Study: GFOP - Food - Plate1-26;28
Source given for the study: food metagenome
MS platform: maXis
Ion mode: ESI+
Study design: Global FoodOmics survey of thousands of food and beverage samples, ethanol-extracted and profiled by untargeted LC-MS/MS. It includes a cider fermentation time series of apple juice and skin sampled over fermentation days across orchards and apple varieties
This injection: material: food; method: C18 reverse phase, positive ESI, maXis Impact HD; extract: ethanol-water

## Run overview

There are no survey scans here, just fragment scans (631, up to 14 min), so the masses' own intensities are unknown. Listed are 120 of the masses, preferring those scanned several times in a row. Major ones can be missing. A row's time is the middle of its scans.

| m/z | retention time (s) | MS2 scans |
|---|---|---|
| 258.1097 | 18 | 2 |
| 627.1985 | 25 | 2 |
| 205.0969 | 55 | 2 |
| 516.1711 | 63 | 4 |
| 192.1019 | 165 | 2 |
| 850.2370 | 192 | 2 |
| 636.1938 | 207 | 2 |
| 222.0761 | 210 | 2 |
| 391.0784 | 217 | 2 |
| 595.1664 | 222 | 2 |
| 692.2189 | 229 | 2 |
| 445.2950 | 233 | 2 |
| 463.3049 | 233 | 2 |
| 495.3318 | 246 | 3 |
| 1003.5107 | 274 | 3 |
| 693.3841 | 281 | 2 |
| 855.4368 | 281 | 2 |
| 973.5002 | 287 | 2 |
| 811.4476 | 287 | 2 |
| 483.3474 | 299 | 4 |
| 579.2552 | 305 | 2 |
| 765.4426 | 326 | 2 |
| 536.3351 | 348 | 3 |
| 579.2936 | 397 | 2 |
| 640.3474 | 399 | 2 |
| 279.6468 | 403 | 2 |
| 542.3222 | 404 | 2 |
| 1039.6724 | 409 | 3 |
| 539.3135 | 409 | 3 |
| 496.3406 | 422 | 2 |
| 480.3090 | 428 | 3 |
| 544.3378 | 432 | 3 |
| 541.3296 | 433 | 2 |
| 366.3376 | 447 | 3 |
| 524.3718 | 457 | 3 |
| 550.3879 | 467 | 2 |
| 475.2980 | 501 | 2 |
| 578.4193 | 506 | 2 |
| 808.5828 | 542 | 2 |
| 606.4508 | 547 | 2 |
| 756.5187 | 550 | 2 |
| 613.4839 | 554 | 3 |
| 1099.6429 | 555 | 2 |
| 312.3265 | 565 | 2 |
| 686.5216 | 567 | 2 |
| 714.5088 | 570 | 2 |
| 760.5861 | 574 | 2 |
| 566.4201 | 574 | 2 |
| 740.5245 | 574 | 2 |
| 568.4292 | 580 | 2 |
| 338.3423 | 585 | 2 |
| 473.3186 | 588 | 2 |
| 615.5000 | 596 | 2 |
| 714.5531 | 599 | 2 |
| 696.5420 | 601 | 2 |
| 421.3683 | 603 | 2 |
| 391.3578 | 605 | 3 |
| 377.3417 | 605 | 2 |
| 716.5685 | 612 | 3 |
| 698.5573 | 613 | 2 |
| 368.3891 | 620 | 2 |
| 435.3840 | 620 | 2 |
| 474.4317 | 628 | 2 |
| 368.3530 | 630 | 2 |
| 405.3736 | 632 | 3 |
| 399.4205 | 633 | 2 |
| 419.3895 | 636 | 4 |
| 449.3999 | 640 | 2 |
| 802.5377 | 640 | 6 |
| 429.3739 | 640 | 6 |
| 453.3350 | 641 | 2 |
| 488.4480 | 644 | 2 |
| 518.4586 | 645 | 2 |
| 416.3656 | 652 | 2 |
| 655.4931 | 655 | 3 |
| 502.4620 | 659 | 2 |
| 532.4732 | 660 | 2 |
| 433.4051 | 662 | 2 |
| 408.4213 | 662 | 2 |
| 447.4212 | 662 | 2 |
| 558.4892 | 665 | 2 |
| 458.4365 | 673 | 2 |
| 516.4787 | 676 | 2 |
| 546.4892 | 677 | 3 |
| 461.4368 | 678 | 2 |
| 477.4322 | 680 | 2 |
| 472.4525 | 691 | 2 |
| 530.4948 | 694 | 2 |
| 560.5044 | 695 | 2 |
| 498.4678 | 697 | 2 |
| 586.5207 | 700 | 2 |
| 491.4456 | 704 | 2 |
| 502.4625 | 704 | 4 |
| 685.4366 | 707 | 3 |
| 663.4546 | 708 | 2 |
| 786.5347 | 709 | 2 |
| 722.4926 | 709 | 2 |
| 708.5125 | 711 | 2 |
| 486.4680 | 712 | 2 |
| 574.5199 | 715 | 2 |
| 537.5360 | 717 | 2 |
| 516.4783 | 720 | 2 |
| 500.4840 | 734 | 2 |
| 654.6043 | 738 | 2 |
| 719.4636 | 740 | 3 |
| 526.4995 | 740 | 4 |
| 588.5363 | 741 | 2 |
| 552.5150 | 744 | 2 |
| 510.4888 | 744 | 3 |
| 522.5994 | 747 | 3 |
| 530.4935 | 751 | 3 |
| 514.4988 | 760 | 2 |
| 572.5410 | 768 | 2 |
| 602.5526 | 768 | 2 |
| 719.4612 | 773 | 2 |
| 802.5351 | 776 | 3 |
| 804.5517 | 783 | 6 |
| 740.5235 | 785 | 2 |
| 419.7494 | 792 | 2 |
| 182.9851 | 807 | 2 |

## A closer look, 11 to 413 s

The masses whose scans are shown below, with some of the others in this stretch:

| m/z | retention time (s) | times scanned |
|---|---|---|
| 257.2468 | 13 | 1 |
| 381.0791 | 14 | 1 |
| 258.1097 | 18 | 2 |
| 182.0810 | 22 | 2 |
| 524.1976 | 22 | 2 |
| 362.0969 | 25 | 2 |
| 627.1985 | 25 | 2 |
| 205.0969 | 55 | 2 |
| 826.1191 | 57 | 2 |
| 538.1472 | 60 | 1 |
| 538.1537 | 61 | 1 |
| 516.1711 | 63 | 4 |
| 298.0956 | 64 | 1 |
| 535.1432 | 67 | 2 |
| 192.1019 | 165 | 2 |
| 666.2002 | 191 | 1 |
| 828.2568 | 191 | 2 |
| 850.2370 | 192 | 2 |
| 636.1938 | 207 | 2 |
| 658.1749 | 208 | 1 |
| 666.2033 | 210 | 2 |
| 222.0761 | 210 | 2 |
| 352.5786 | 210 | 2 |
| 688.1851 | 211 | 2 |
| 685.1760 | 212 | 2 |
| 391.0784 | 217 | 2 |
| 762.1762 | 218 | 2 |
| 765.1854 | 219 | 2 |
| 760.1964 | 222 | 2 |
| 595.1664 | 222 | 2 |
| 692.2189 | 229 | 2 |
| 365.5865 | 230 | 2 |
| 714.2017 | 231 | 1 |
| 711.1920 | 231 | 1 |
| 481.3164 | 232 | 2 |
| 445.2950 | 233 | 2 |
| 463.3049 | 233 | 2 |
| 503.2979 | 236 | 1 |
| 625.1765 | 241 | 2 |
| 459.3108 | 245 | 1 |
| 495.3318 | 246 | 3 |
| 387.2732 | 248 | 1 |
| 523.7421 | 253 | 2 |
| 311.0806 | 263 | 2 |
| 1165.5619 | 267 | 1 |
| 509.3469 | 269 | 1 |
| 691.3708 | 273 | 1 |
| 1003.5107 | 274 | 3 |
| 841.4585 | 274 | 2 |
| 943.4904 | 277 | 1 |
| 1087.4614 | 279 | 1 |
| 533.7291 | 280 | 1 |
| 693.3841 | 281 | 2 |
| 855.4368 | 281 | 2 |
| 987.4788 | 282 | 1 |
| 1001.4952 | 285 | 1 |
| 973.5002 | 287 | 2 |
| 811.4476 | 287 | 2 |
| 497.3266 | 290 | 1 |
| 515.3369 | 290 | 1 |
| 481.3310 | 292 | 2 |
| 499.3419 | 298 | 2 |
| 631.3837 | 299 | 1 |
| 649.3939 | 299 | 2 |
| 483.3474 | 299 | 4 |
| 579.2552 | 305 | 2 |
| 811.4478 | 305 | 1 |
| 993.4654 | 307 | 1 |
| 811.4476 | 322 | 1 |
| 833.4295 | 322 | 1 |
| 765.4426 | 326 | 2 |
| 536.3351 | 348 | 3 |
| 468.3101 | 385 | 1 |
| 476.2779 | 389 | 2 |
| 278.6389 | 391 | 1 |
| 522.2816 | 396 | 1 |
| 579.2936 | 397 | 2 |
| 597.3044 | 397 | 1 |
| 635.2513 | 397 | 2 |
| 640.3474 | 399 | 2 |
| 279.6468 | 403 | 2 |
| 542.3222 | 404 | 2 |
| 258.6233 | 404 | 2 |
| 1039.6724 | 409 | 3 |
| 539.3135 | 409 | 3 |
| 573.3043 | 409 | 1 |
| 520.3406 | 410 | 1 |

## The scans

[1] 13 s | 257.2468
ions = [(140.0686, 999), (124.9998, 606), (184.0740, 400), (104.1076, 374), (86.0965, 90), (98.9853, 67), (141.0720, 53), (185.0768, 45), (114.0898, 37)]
No confident formula. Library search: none.

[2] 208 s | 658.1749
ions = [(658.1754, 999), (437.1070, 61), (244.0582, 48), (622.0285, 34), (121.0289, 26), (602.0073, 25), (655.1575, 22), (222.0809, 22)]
Tentative composition C29H33NNaO15+. Another ion of the same compound would help confirm this.
Peak formulas, by exact mass: 121.0289 C7H5O2+; 244.0582 C11H11NNaO4+; 658.1754 C29H33NNaO15+ (precursor)

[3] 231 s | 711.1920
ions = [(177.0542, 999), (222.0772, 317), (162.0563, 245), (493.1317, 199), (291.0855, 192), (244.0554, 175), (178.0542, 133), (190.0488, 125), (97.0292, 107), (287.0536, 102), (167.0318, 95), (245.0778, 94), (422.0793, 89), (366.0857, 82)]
Tentative composition C33H36NaO16+. Another ion of the same compound would help confirm this.
Peak formulas, by exact mass: 97.0292 C5H5O2+; 167.0318 C6H8NaO4+; 177.0542 C10H9O3+; 245.0778 C12H14NaO4+; 287.0536 C13H12NaO6+; 493.1317 C21H26NaO12+

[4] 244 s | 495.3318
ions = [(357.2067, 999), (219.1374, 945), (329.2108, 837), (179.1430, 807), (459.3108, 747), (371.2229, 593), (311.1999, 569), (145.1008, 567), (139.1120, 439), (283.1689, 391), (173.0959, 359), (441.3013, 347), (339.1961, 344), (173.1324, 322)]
[M+H]+ of C28H46O7; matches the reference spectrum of CC(CC(O)C(C)(O)C1CCC2(O)C3=C(CCC12C)C1(C)CC(O)C(O)CC1C(=O)C3)C(C)(C)O. A positional isomer or stereoisomer could give the same spectrum.
Peak formulas, by exact mass: 139.1120 C9H15O+; 145.1008 C11H13+; 173.0959 C12H13O+; 173.1324 C13H17+; 179.1430 C12H19O+; 219.1374 C14H19O2+; 441.3013 C28H41O4+ loss of 3 H2O; 459.3108 C28H43O5+ loss of 2 H2O

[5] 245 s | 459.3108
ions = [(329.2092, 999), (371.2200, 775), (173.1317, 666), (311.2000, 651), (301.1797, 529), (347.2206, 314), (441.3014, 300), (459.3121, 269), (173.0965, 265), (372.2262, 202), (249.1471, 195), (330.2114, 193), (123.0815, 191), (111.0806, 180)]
Elutes with scan 4, and together they fit one molecule, C28H46O7, as [M+H]+ there and [M+H-2H2O]+ here. From this scan alone: Mass differences fit H2O to 441.3014. Small ions: 111.0806 C7H11O+. No confident formula. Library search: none.

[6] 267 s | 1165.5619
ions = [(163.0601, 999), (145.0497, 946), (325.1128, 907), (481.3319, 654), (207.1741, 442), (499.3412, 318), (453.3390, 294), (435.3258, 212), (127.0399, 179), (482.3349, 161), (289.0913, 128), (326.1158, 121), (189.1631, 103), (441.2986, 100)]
Ion formula C55H89O26+; adduct and structure open. Class: Prenol lipids.
Peak formulas, by exact mass: 127.0399 C6H7O3+; 145.0497 C6H9O4+; 163.0601 C6H11O5+; 189.1631 C14H21+; 207.1741 C14H23O+; 289.0913 C12H17O8+; 325.1128 C12H21O10+; 435.3258 C30H43O2+; 441.2986 C28H41O4+; 453.3390 C30H45O3+; 481.3319 C31H45O4+; 499.3412 C31H47O5+

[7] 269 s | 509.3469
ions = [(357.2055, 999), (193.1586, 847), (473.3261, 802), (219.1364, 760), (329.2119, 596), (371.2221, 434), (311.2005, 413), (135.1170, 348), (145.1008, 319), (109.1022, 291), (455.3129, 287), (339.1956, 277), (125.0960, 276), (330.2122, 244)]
Mass differences fit 2 H2O to 473.3261. Small ions: 145.1008 C11H13+, 135.1170 C10H15+. No confident formula. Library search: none.

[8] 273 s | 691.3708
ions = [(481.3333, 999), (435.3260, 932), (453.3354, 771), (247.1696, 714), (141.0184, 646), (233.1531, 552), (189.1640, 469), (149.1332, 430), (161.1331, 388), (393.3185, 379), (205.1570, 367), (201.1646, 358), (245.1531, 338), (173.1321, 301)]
Small ions: 173.1321 C13H17+, 161.1331 C12H17+, 149.1332 C11H17+. No confident formula. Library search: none.

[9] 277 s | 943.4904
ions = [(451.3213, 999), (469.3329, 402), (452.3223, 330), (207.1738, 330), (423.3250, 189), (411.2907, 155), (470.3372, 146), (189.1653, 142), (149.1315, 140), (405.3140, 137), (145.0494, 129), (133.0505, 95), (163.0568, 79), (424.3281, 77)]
Ion formula C47H75O19+; adduct and structure open.
Peak formulas, by exact mass: 133.0505 C5H9O4+; 145.0494 C6H9O4+; 207.1738 C14H23O+; 405.3140 C29H41O+; 411.2907 C27H39O3+; 423.3250 C29H43O2+; 451.3213 C30H43O3+; 469.3329 C30H45O4+

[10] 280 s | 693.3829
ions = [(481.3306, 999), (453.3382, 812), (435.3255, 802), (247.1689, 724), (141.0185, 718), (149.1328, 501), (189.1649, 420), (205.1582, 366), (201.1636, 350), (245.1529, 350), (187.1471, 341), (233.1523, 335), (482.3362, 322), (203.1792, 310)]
C37H57O12+; most likely C37H56O12 as [M+H]+. No structure assigned.
Peak formulas, by exact mass: 141.0185 C6H5O4+; 149.1328 C11H17+; 189.1649 C14H21+; 201.1636 C15H21+; 203.1792 C15H23+; 205.1582 C14H21O+; 245.1529 C16H21O2+; 247.1689 C16H23O2+; 435.3255 C30H43O2+; 453.3382 C30H45O3+; 481.3306 C31H45O4+

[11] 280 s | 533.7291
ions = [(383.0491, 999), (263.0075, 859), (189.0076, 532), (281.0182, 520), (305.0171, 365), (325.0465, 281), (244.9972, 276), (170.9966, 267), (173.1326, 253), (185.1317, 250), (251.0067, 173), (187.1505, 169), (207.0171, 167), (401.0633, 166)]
Small ions: 173.1326 C13H17+. No confident formula. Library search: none.

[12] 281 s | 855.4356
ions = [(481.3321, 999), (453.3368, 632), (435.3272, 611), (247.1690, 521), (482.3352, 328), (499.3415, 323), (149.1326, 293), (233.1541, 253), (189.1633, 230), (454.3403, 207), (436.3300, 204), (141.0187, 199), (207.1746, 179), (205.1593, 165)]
C43H67O17+; most likely C43H66O17 as [M+H]+. No structure assigned.
Peak formulas, by exact mass: 141.0187 C6H5O4+; 149.1326 C11H17+; 189.1633 C14H21+; 205.1593 C14H21O+; 207.1746 C14H23O+; 233.1541 C15H21O2+; 247.1690 C16H23O2+; 435.3272 C30H43O2+; 453.3368 C30H45O3+; 481.3321 C31H45O4+; 499.3415 C31H47O5+
Structure candidates for C43H66O17 [M+H]+, most likely first: 0.11 COC(=O)C1(C)CCC2(C(=O)OC3OC(CO)C(O)C(O)C3O)CCC3(C)C(=CCC4C5(C)CCC(OC6OC(C(=O)O)C(O)C(O)C6O)C(C)(CO)C5CCC43C)C2C1 (in silico); 0.89 none of these

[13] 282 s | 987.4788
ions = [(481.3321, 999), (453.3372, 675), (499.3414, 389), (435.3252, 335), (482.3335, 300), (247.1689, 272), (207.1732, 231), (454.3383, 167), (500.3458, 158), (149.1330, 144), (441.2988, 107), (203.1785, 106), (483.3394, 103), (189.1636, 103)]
Tentatively COC(=O)C1(C)CCC2(C(=O)OC3OC(CO)C(O)C(O)C3O)CCC3(C)C(=CCC4C5(C)CCC(OC6OC(C(=O)O)C(O)C(OC7OCC(O)C(O)C7O)C6O)C(C)(CO)C5CCC43C)C2C1 or a related isomer (C48H74O21, [M+H]+). Class: Prenol lipids.
Peak formulas, by exact mass: 149.1330 C11H17+; 189.1636 C14H21+; 247.1689 C16H23O2+; 435.3252 C30H43O2+; 441.2988 C28H41O4+; 453.3372 C30H45O3+; 481.3321 C31H45O4+; 499.3414 C31H47O5+
Structure candidates for C48H74O21 [M+H]+, most likely first: 0.21 COC(=O)C1(C)CCC2(C(=O)OC3OC(CO)C(O)C(O)C3O)CCC3(C)C(=CCC4C5(C)CCC(OC6OC(C(=O)O)C(O)C(OC7OCC(O)C(O)C7O)C6O)C(C)(CO)C5CCC43C)C2C1; 0.03 COC(=O)C1(C)CCC2(C(=O)OC3OC(CO)C(O)C(O)C3O)CCC3(C)C(=CCC4C5(C)CCC(OC6OC(C(=O)O)C(O)C(O)C6OC6OCC(O)C(O)C6O)C(C)(CO)C5CCC43C)C2C1 (in silico); 0.03 COC(=O)C1(C)CCC2(C(=O)OC3OC(CO)C(O)C(O)C3O)CCC3(C)C(=CCC4C5(C)CCC(OC6OC(C(=O)O)C(OC7OCC(O)C(O)C7O)C(O)C6O)C(C)(CO)C5CCC43C)C2C1 (in silico); 0.73 none of these

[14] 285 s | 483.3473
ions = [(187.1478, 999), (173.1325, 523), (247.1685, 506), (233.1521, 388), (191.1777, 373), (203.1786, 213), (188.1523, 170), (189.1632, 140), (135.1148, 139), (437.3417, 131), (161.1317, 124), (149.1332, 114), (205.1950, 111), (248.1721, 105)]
Ion formula C31H47O4+; adduct and structure open. Class: Prenol lipids.
Peak formulas, by exact mass: 149.1332 C11H17+; 161.1317 C12H17+; 173.1325 C13H17+; 187.1478 C14H19+; 189.1632 C14H21+; 203.1786 C15H23+; 205.1950 C15H25+; 247.1685 C16H23O2+; 437.3417 C30H45O2+ loss of CH2O2

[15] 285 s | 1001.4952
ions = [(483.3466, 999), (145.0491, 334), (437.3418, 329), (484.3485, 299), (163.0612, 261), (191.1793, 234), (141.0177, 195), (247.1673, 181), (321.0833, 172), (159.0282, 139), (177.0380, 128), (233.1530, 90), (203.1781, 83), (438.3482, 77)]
C49H77O21+; most likely C49H76O21 as [M+H]+. No structure assigned.
Peak formulas, by exact mass: 141.0177 C6H5O4+; 145.0491 C6H9O4+; 159.0282 C6H7O5+; 191.1793 C14H23+; 233.1530 C15H21O2+; 321.0833 C12H17O10+; 437.3418 C30H45O2+; 483.3466 C31H47O4+
Structure candidates for C49H76O21 [M+H]+, most likely first: 0.08 COC(=O)C1(C)CCC2(C(=O)OC3OC(CO)C(O)C(O)C3O)CCC3(C)C(=CCC4C5(C)CCC(OC6OC(C(=O)O)C(O)C(O)C6OC6OC(CO)C(O)C(O)C6O)C(C)(C)C5CCC43C)C2C1; 0.04 COC(=O)C1(C)CCC2(C(=O)OC3OC(CO)C(O)C(O)C3O)CCC3(C)C(=CCC4C5(C)CCC(OC6OC(C(=O)O)C(O)C(OC7OC(CO)C(O)C(O)C7O)C6O)C(C)(C)C5CCC43C)C2C1 (in silico); 0.88 none of these

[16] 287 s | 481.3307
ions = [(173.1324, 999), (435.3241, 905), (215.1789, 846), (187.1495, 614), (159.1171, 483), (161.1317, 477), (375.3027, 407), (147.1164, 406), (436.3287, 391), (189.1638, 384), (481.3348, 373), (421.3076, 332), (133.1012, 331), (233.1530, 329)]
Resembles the [M+H-H2O]+ spectrum of 3-Hydroxy-11-ursen-28,13-olide (CC1CCC23CCC4(C)C5(C)CCC6C(C)(C)C(O)CCC6(C)C5C=CC4(OC2=O)C3C1C, m/z 437.3414); the precursor differs by +CO2. (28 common, 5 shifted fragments) Ion formula C31H45O4+. The formula is firmer than the structure.
Peak formulas, by exact mass: 133.1012 C10H13+; 147.1164 C11H15+; 159.1171 C12H15+; 161.1317 C12H17+; 173.1324 C13H17+; 189.1638 C14H21+; 215.1789 C16H23+; 233.1530 C15H21O2+; 435.3241 C30H43O2+ loss of CH2O2; 481.3348 C31H45O4+ (precursor)

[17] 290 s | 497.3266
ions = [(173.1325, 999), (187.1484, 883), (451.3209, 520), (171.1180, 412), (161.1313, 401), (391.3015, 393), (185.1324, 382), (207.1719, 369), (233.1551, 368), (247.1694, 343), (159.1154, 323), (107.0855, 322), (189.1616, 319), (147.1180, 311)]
Ion formula C31H45O5+; adduct and structure open. Another ion of the same compound would help confirm this.
Peak formulas, by exact mass: 107.0855 C8H11+; 147.1180 C11H15+; 173.1325 C13H17+; 185.1324 C14H17+; 187.1484 C14H19+; 247.1694 C16H23O2+; 391.3015 C28H39O+; 451.3209 C30H43O3+ loss of CH2O2

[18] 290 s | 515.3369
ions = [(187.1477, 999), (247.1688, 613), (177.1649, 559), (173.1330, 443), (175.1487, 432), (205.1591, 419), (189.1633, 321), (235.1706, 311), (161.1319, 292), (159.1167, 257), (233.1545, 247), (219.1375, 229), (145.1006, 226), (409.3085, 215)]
Ion formula C31H47O6+; adduct and structure open.
Peak formulas, by exact mass: 145.1006 C11H13+; 159.1167 C12H15+; 161.1319 C12H17+; 173.1330 C13H17+; 175.1487 C13H19+; 177.1649 C13H21+; 187.1477 C14H19+; 189.1633 C14H21+; 205.1591 C14H21O+; 219.1375 C14H19O2+; 233.1545 C15H21O2+; 235.1706 C15H23O2+; 247.1688 C16H23O2+; 409.3085 C28H41O2+

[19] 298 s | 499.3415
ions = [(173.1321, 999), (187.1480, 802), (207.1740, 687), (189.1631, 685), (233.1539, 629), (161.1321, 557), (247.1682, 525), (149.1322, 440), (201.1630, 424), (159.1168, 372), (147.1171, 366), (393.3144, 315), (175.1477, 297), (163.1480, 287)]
C31H47O5+; most likely C31H46O5 as [M+H]+. No structure assigned.
Peak formulas, by exact mass: 147.1171 C11H15+; 149.1322 C11H17+; 159.1168 C12H15+; 161.1321 C12H17+; 163.1480 C12H19+; 173.1321 C13H17+; 175.1477 C13H19+; 187.1480 C14H19+; 189.1631 C14H21+; 201.1630 C15H21+; 207.1740 C14H23O+; 233.1539 C15H21O2+; 393.3144 C28H41O+

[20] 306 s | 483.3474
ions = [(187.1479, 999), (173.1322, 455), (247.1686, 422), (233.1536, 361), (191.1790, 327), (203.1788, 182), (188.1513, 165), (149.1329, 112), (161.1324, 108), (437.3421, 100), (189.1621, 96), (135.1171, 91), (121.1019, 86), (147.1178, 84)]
Ion formula C31H47O4+; adduct and structure open. Class: Prenol lipids.
Peak formulas, by exact mass: 121.1019 C9H13+; 135.1171 C10H15+; 147.1178 C11H15+; 149.1329 C11H17+; 161.1324 C12H17+; 173.1322 C13H17+; 187.1479 C14H19+; 191.1790 C14H23+; 203.1788 C15H23+; 233.1536 C15H21O2+; 247.1686 C16H23O2+; 437.3421 C30H45O2+ loss of CH2O2

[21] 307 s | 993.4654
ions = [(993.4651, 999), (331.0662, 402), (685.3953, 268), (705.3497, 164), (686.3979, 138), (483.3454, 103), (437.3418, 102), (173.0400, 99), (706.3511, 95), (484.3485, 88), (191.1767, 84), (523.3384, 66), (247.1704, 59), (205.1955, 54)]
Tentative composition C48H74NaO20+.
Peak formulas, by exact mass: 205.1955 C15H25+; 247.1704 C16H23O2+; 331.0662 C13H15O10+; 437.3418 C30H45O2+; 686.3979 C37H59NaO10+•; 706.3511 C35H55NaO13+•; 993.4651 C48H74NaO20+ (precursor)

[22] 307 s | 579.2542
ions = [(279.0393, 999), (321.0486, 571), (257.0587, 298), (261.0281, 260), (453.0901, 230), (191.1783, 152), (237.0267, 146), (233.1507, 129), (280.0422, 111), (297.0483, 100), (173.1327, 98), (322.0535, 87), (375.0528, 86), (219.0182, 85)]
Small ions: 173.1327 C13H17+. No confident formula. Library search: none.

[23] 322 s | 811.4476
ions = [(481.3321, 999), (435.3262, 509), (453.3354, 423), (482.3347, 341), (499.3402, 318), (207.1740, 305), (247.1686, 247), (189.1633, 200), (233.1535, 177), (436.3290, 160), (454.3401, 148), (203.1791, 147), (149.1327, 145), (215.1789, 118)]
Tentatively Esculentoside C, COC(=O)C1(C)CCC2(C(=O)O)CCC3(C)C(=CCC4C5(C)CCC(OC6OCC(OC7OC(CO)C(O)C(O)C7O)C(O)C6O)C(C)(CO)C5CCC43C)C2C1 or a related isomer (C42H66O15, [M+H]+). Class: Prenol lipids.
Peak formulas, by exact mass: 149.1327 C11H17+; 189.1633 C14H21+; 203.1791 C15H23+; 207.1740 C14H23O+; 215.1789 C16H23+; 233.1535 C15H21O2+; 247.1686 C16H23O2+; 435.3262 C30H43O2+; 453.3354 C30H45O3+; 481.3321 C31H45O4+; 499.3402 C31H47O5+
Structure candidates for C42H66O15 [M+H]+, most likely first: 0.13 Esculentoside C, COC(=O)C1(C)CCC2(C(=O)O)CCC3(C)C(=CCC4C5(C)CCC(OC6OCC(OC7OC(CO)C(O)C(O)C7O)C(O)C6O)C(C)(CO)C5CCC43C)C2C1; 0.13 COC(=O)C1(C)CCC2(C(=O)OC3OC(CO)C(O)C(O)C3O)CCC3(C)C(=CCC4C5(C)CCC(OC6OCC(O)C(O)C6O)C(C)(CO)C5CCC43C)C2C1; 0.07 COC(=O)C1(C)CCC2(C(=O)O)CCC3(C)C(=CCC4C5(C)CCC(OC6OCC(O)C(O)C6OC6OC(CO)C(O)C(O)C6O)C(C)(CO)C5CCC43C)C2C1; 0.67 none of these

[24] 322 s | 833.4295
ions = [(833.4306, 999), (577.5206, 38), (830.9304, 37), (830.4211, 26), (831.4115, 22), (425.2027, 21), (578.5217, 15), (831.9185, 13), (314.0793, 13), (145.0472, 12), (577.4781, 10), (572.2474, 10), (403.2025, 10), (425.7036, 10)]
Elutes with scan 23, and together they fit one molecule, C42H66O15, as [M+H]+ there and [M+Na]+ here. That would make the ion C42H66NaO15+.

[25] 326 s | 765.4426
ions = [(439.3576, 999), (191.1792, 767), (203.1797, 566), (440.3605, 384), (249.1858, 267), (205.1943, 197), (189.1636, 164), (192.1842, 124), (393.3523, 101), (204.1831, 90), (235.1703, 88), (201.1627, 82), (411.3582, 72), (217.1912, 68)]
C41H65O13+; most likely C41H64O13 as [M+H]+. No structure assigned. Class: Prenol lipids.
Peak formulas, by exact mass: 189.1636 C14H21+; 191.1792 C14H23+; 203.1797 C15H23+; 205.1943 C15H25+; 235.1703 C15H23O2+; 249.1858 C16H25O2+; 393.3523 C29H45+; 439.3576 C30H47O2+
Structure candidates for C41H64O13 [M+H]+, most likely first: 0.26 Momordin Ic, CC1(C)CCC2(C(=O)O)CCC3(C)C(=CCC4C5(C)CCC(OC6OC(C(=O)O)C(O)C(OC7OCC(O)C(O)C7O)C6O)C(C)(C)C5CCC43C)C2C1; 0.22 Narcissiflorine, CC1(C)CCC2(C(=O)O)CCC3(C)C(=CCC4C5(C)CCC(OC6OC(C(=O)O)C(OC7OC(CO)C(O)C7O)C(O)C6O)C(C)(C)C5CCC43C)C2C1; 0.05 CC1(C)CCC2(C(=O)O)CCC3(C)C(=CCC4C5(C)CCC(OC6OC(C(=O)O)C(O)C(O)C6OC6OCC(O)C(O)C6O)C(C)(C)C5CCC43C)C2C1; 0.47 none of these

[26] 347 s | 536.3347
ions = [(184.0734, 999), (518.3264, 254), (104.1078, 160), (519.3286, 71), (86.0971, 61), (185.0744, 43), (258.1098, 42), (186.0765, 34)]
C26H51NO8P+; most likely C26H50NO8P as [M+H]+. No structure assigned. Class: Glycerophospholipids.
Peak formulas, by exact mass: 86.0971 C5H12N+; 104.1078 C5H14NO+; 184.0734 C5H15NO4P+; 258.1098 C8H21NO6P+; 518.3264 C26H49NO7P+ loss of H2O

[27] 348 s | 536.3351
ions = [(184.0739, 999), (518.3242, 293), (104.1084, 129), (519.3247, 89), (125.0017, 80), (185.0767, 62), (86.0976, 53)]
C26H51NO8P+; most likely C26H50NO8P as [M+H]+. No structure assigned. Class: Glycerophospholipids.
Peak formulas, by exact mass: 184.0739 C5H15NO4P+; 518.3242 C26H49NO7P+ loss of H2O

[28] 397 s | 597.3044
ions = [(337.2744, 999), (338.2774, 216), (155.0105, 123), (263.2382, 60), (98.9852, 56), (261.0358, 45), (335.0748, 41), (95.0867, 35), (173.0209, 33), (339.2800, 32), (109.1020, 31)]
A weak lead: LPI 18:2, C27H49O12P, [M+H]+.
Peak formulas, by exact mass: 98.9852 H4O4P+; 155.0105 C3H8O5P+; 263.2382 C18H31O+; 335.0748 C9H20O11P+; 337.2744 C21H37O3+

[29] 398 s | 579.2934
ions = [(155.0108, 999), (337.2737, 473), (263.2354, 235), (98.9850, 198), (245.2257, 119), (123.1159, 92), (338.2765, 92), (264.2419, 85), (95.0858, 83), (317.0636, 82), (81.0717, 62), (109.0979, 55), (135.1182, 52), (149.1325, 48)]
Appears at about the same time as scan 28, and the two masses fit one molecule, C27H49O12P, as [M+H]+ there and [M+H-H2O]+ here. The ion is then C27H48O11P+.
Peak formulas, by exact mass: 95.0858 C7H11+; 98.9850 H4O4P+; 123.1159 C9H15+; 149.1325 C11H17+; 155.0108 C3H8O5P+; 245.2257 C18H29+; 317.0636 C9H18O10P+; 337.2737 C21H37O3+

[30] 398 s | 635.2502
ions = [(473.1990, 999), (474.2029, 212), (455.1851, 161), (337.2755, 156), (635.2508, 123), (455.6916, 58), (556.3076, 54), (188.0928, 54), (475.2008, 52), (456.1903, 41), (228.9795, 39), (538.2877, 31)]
Mass differences fit C6H10O5 to 473.1990, C6H12O6 to 455.1851. No confident formula. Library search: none.

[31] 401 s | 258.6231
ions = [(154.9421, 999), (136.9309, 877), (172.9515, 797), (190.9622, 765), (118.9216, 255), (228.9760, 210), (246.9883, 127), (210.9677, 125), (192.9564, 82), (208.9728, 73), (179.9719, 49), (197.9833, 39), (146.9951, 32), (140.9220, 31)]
Likely inorganic or metal-containing ion.

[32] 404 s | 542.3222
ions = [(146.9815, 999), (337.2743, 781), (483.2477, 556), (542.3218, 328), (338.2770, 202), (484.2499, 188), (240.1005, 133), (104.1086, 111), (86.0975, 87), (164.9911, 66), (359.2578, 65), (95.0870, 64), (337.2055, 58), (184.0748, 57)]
C26H50NNaO7P+; most likely C26H50NO7P as [M+Na]+. No structure assigned. Class: Glycerophospholipids.
Peak formulas, by exact mass: 86.0975 C5H12N+; 146.9815 C2H5NaO4P+; 337.2743 C21H37O3+; 359.2578 C23H35O3+; 483.2477 C23H41NaO7P+ loss of C3H9N; 542.3218 C26H50NNaO7P+ (precursor)

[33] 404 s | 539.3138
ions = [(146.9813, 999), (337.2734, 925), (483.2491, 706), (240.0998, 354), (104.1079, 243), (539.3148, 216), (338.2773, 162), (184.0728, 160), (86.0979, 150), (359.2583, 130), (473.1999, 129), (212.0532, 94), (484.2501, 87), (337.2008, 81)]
Mass differences fit C4H8 to 483.2491. Small ions: 104.1079 C5H14NO+. No confident formula. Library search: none.

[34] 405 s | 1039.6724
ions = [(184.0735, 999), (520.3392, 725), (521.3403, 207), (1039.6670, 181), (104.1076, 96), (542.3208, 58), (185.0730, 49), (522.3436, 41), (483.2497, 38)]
Elutes with scan 32, and together they fit one molecule, C26H50NO7P, as [M+Na]+ there and [2M+H]+ here. So this ion is probably C52H101N2O14P2+.
Peak formulas, by exact mass: 104.1076 C5H14NO+; 184.0735 C5H15NO4P+; 1039.6670 C52H101N2O14P2+ (precursor)

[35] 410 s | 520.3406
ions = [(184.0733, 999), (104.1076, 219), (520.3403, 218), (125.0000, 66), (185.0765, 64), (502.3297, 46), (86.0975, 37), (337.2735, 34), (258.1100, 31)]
Fragments are those of a lysophosphatidylcholine. Mass fits LPC 18:2, C26H50NO7P, as [M+H]+. Double-bond position and branching are not determined.
Peak formulas, by exact mass: 104.1076 C5H14NO+; 125.0000 C2H6O4P+; 184.0733 C5H15NO4P+; 502.3297 C26H49NO6P+ loss of H2O; 520.3403 C26H51NO7P+ (precursor)

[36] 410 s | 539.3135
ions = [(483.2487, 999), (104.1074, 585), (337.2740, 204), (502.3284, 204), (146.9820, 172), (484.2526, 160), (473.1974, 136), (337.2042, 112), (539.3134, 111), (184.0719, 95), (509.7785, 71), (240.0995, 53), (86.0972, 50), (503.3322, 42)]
Small ions: 104.1074 C5H14NO+, 86.0972 C5H12N+. No confident formula. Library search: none.

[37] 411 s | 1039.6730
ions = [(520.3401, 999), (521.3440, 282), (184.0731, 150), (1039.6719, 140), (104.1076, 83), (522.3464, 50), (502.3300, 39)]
Comes out with scan 35, and together they fit one molecule, C26H50NO7P, as [M+H]+ there and [2M+H]+ here. So this ion is probably C52H101N2O14P2+.

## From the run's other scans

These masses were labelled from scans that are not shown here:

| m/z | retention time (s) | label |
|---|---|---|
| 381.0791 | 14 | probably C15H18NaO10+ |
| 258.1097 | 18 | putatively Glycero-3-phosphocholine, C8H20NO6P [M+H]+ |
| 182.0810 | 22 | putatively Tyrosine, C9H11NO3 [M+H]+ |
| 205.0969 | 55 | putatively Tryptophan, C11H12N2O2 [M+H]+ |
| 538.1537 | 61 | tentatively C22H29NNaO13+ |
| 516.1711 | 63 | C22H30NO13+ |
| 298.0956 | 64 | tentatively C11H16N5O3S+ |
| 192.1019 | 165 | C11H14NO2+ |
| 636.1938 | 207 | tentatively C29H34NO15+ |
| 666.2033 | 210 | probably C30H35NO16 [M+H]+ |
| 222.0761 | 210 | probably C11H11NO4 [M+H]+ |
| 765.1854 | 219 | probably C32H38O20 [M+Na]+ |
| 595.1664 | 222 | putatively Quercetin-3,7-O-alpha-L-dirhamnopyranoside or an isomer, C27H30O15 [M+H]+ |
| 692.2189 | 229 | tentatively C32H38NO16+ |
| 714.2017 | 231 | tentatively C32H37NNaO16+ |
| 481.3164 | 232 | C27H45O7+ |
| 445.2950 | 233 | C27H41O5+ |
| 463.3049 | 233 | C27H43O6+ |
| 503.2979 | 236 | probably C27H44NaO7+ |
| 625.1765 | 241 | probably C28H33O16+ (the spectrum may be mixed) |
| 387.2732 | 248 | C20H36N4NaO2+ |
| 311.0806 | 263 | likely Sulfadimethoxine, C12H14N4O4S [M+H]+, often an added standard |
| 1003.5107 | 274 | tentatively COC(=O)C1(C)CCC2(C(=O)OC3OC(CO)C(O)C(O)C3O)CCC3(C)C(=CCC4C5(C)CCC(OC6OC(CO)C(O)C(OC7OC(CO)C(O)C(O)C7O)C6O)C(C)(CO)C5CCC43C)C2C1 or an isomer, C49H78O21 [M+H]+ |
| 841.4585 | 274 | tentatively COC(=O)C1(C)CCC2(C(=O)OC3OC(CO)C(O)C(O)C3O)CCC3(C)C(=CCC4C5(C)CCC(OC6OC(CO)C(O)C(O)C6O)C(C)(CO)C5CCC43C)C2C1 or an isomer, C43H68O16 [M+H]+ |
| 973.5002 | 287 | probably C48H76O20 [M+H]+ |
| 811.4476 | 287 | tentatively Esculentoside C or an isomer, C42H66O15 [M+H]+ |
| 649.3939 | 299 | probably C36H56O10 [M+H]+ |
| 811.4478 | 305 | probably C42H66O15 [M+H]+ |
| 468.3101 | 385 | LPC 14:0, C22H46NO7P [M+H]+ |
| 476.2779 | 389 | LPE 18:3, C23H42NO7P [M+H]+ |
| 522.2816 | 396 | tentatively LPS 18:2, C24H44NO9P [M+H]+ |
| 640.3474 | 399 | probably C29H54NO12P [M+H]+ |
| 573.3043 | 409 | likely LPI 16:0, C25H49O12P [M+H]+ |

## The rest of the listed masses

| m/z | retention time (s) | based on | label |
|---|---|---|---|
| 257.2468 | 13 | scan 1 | unassigned |
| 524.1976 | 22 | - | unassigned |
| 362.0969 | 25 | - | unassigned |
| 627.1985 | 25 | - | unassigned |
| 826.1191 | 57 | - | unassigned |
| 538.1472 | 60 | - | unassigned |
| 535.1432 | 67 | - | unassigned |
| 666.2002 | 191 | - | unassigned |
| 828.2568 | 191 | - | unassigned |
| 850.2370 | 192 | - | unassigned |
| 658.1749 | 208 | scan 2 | tentatively C29H33NNaO15+ |
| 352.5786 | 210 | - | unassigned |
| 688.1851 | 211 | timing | probably [M+Na]+ of the molecule that gives 666.2033 (C30H35NO16) |
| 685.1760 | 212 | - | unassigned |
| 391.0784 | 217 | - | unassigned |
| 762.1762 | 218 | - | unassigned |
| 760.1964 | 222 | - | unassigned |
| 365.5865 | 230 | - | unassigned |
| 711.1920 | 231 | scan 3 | tentatively C33H36NaO16+ |
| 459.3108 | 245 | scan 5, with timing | probably [M+H-2H2O]+ of the molecule that gives 495.3318 (C28H46O7) |
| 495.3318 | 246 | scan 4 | putatively CC(CC(O)C(C)(O)C1CCC2(O)C3=C(CCC12C)C1(C)CC(O)C(O)CC1C(=O)C3)C(C)(C)O, C28H46O7 [M+H]+ |
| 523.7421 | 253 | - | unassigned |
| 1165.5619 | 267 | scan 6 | C55H89O26+ |
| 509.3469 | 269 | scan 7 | unassigned |
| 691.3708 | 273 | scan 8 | unassigned |
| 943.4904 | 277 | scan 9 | C47H75O19+ |
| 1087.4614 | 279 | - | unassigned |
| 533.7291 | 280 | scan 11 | unassigned |
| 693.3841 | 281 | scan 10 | probably C37H56O12 [M+H]+ |
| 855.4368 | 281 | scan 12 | probably C43H66O17 [M+H]+ |
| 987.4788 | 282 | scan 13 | tentatively COC(=O)C1(C)CCC2(C(=O)OC3OC(CO)C(O)C(O)C3O)CCC3(C)C(=CCC4C5(C)CCC(OC6OC(C(=O)O)C(O)C(OC7OCC(O)C(O)C7O)C6O)C(C)(CO)C5CCC43C)C2C1 or an isomer, C48H74O21 [M+H]+ |
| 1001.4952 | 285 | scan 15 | probably C49H76O21 [M+H]+ |
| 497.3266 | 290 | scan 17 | probably C31H45O5+ |
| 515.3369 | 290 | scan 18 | C31H47O6+ |
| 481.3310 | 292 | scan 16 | C31H45O4+ |
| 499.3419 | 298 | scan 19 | probably C31H46O5 [M+H]+ |
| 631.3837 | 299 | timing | probably [M+H-H2O]+ of the molecule that gives 649.3939 (C36H56O10) |
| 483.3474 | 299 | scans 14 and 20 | C31H47O4+ |
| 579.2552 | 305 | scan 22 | unassigned |
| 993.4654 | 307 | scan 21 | tentatively C48H74NaO20+ |
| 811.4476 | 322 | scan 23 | tentatively Esculentoside C or an isomer, C42H66O15 [M+H]+ |
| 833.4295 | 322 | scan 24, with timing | probably [M+Na]+ of the molecule that gives 811.4476 (tentatively Esculentoside C or an isomer) |
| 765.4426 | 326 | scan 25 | probably C41H64O13 [M+H]+ |
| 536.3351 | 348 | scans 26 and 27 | probably C26H50NO8P [M+H]+ |
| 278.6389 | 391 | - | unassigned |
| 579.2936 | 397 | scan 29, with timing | probably [M+H-H2O]+ of the molecule that gives 597.3044 (tentatively LPI 18:2) |
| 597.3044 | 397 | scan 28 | tentatively LPI 18:2, C27H49O12P [M+H]+ |
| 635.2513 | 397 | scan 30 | unassigned |
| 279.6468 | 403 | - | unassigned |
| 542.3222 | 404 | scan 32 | probably C26H50NO7P [M+Na]+ |
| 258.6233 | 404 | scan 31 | probably an inorganic or metal-containing ion |
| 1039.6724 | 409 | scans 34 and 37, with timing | probably [2M+H]+ of the molecule that gives 520.3406 (LPC 18:2) |
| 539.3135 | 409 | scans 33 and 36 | unassigned |
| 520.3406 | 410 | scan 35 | LPC 18:2, C26H50NO7P [M+H]+ |

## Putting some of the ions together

- At 210 s, 2 masses probably come from one molecule, C30H35NO16: 666.2033 [M+H]+ and 688.1851 [M+Na]+.
- At 246 s, 2 masses probably come from one molecule, putatively CC(CC(O)C(C)(O)C1CCC2(O)C3=C(CCC12C)C1(C)CC(O)C(O)CC1C(=O)C3)C(C)(C)O (C28H46O7): 495.3318 [M+H]+ and 459.3108 [M+H-2H2O]+.
- At 299 s, 2 masses probably come from one molecule, C36H56O10: 649.3939 [M+H]+ and 631.3837 [M+H-H2O]+.
- At 322 s, 2 masses probably come from one molecule, tentatively Esculentoside C or an isomer (C42H66O15): 811.4476 [M+H]+ and 833.4295 [M+Na]+.
- At 397 s, 2 masses probably come from one molecule, tentatively LPI 18:2 (C27H49O12P): 597.3044 [M+H]+ and 579.2936 [M+H-H2O]+.
- At 410 s, 2 masses probably come from one molecule, LPC 18:2 (C26H50NO7P): 520.3406 [M+H]+ and 1039.6724 [2M+H]+.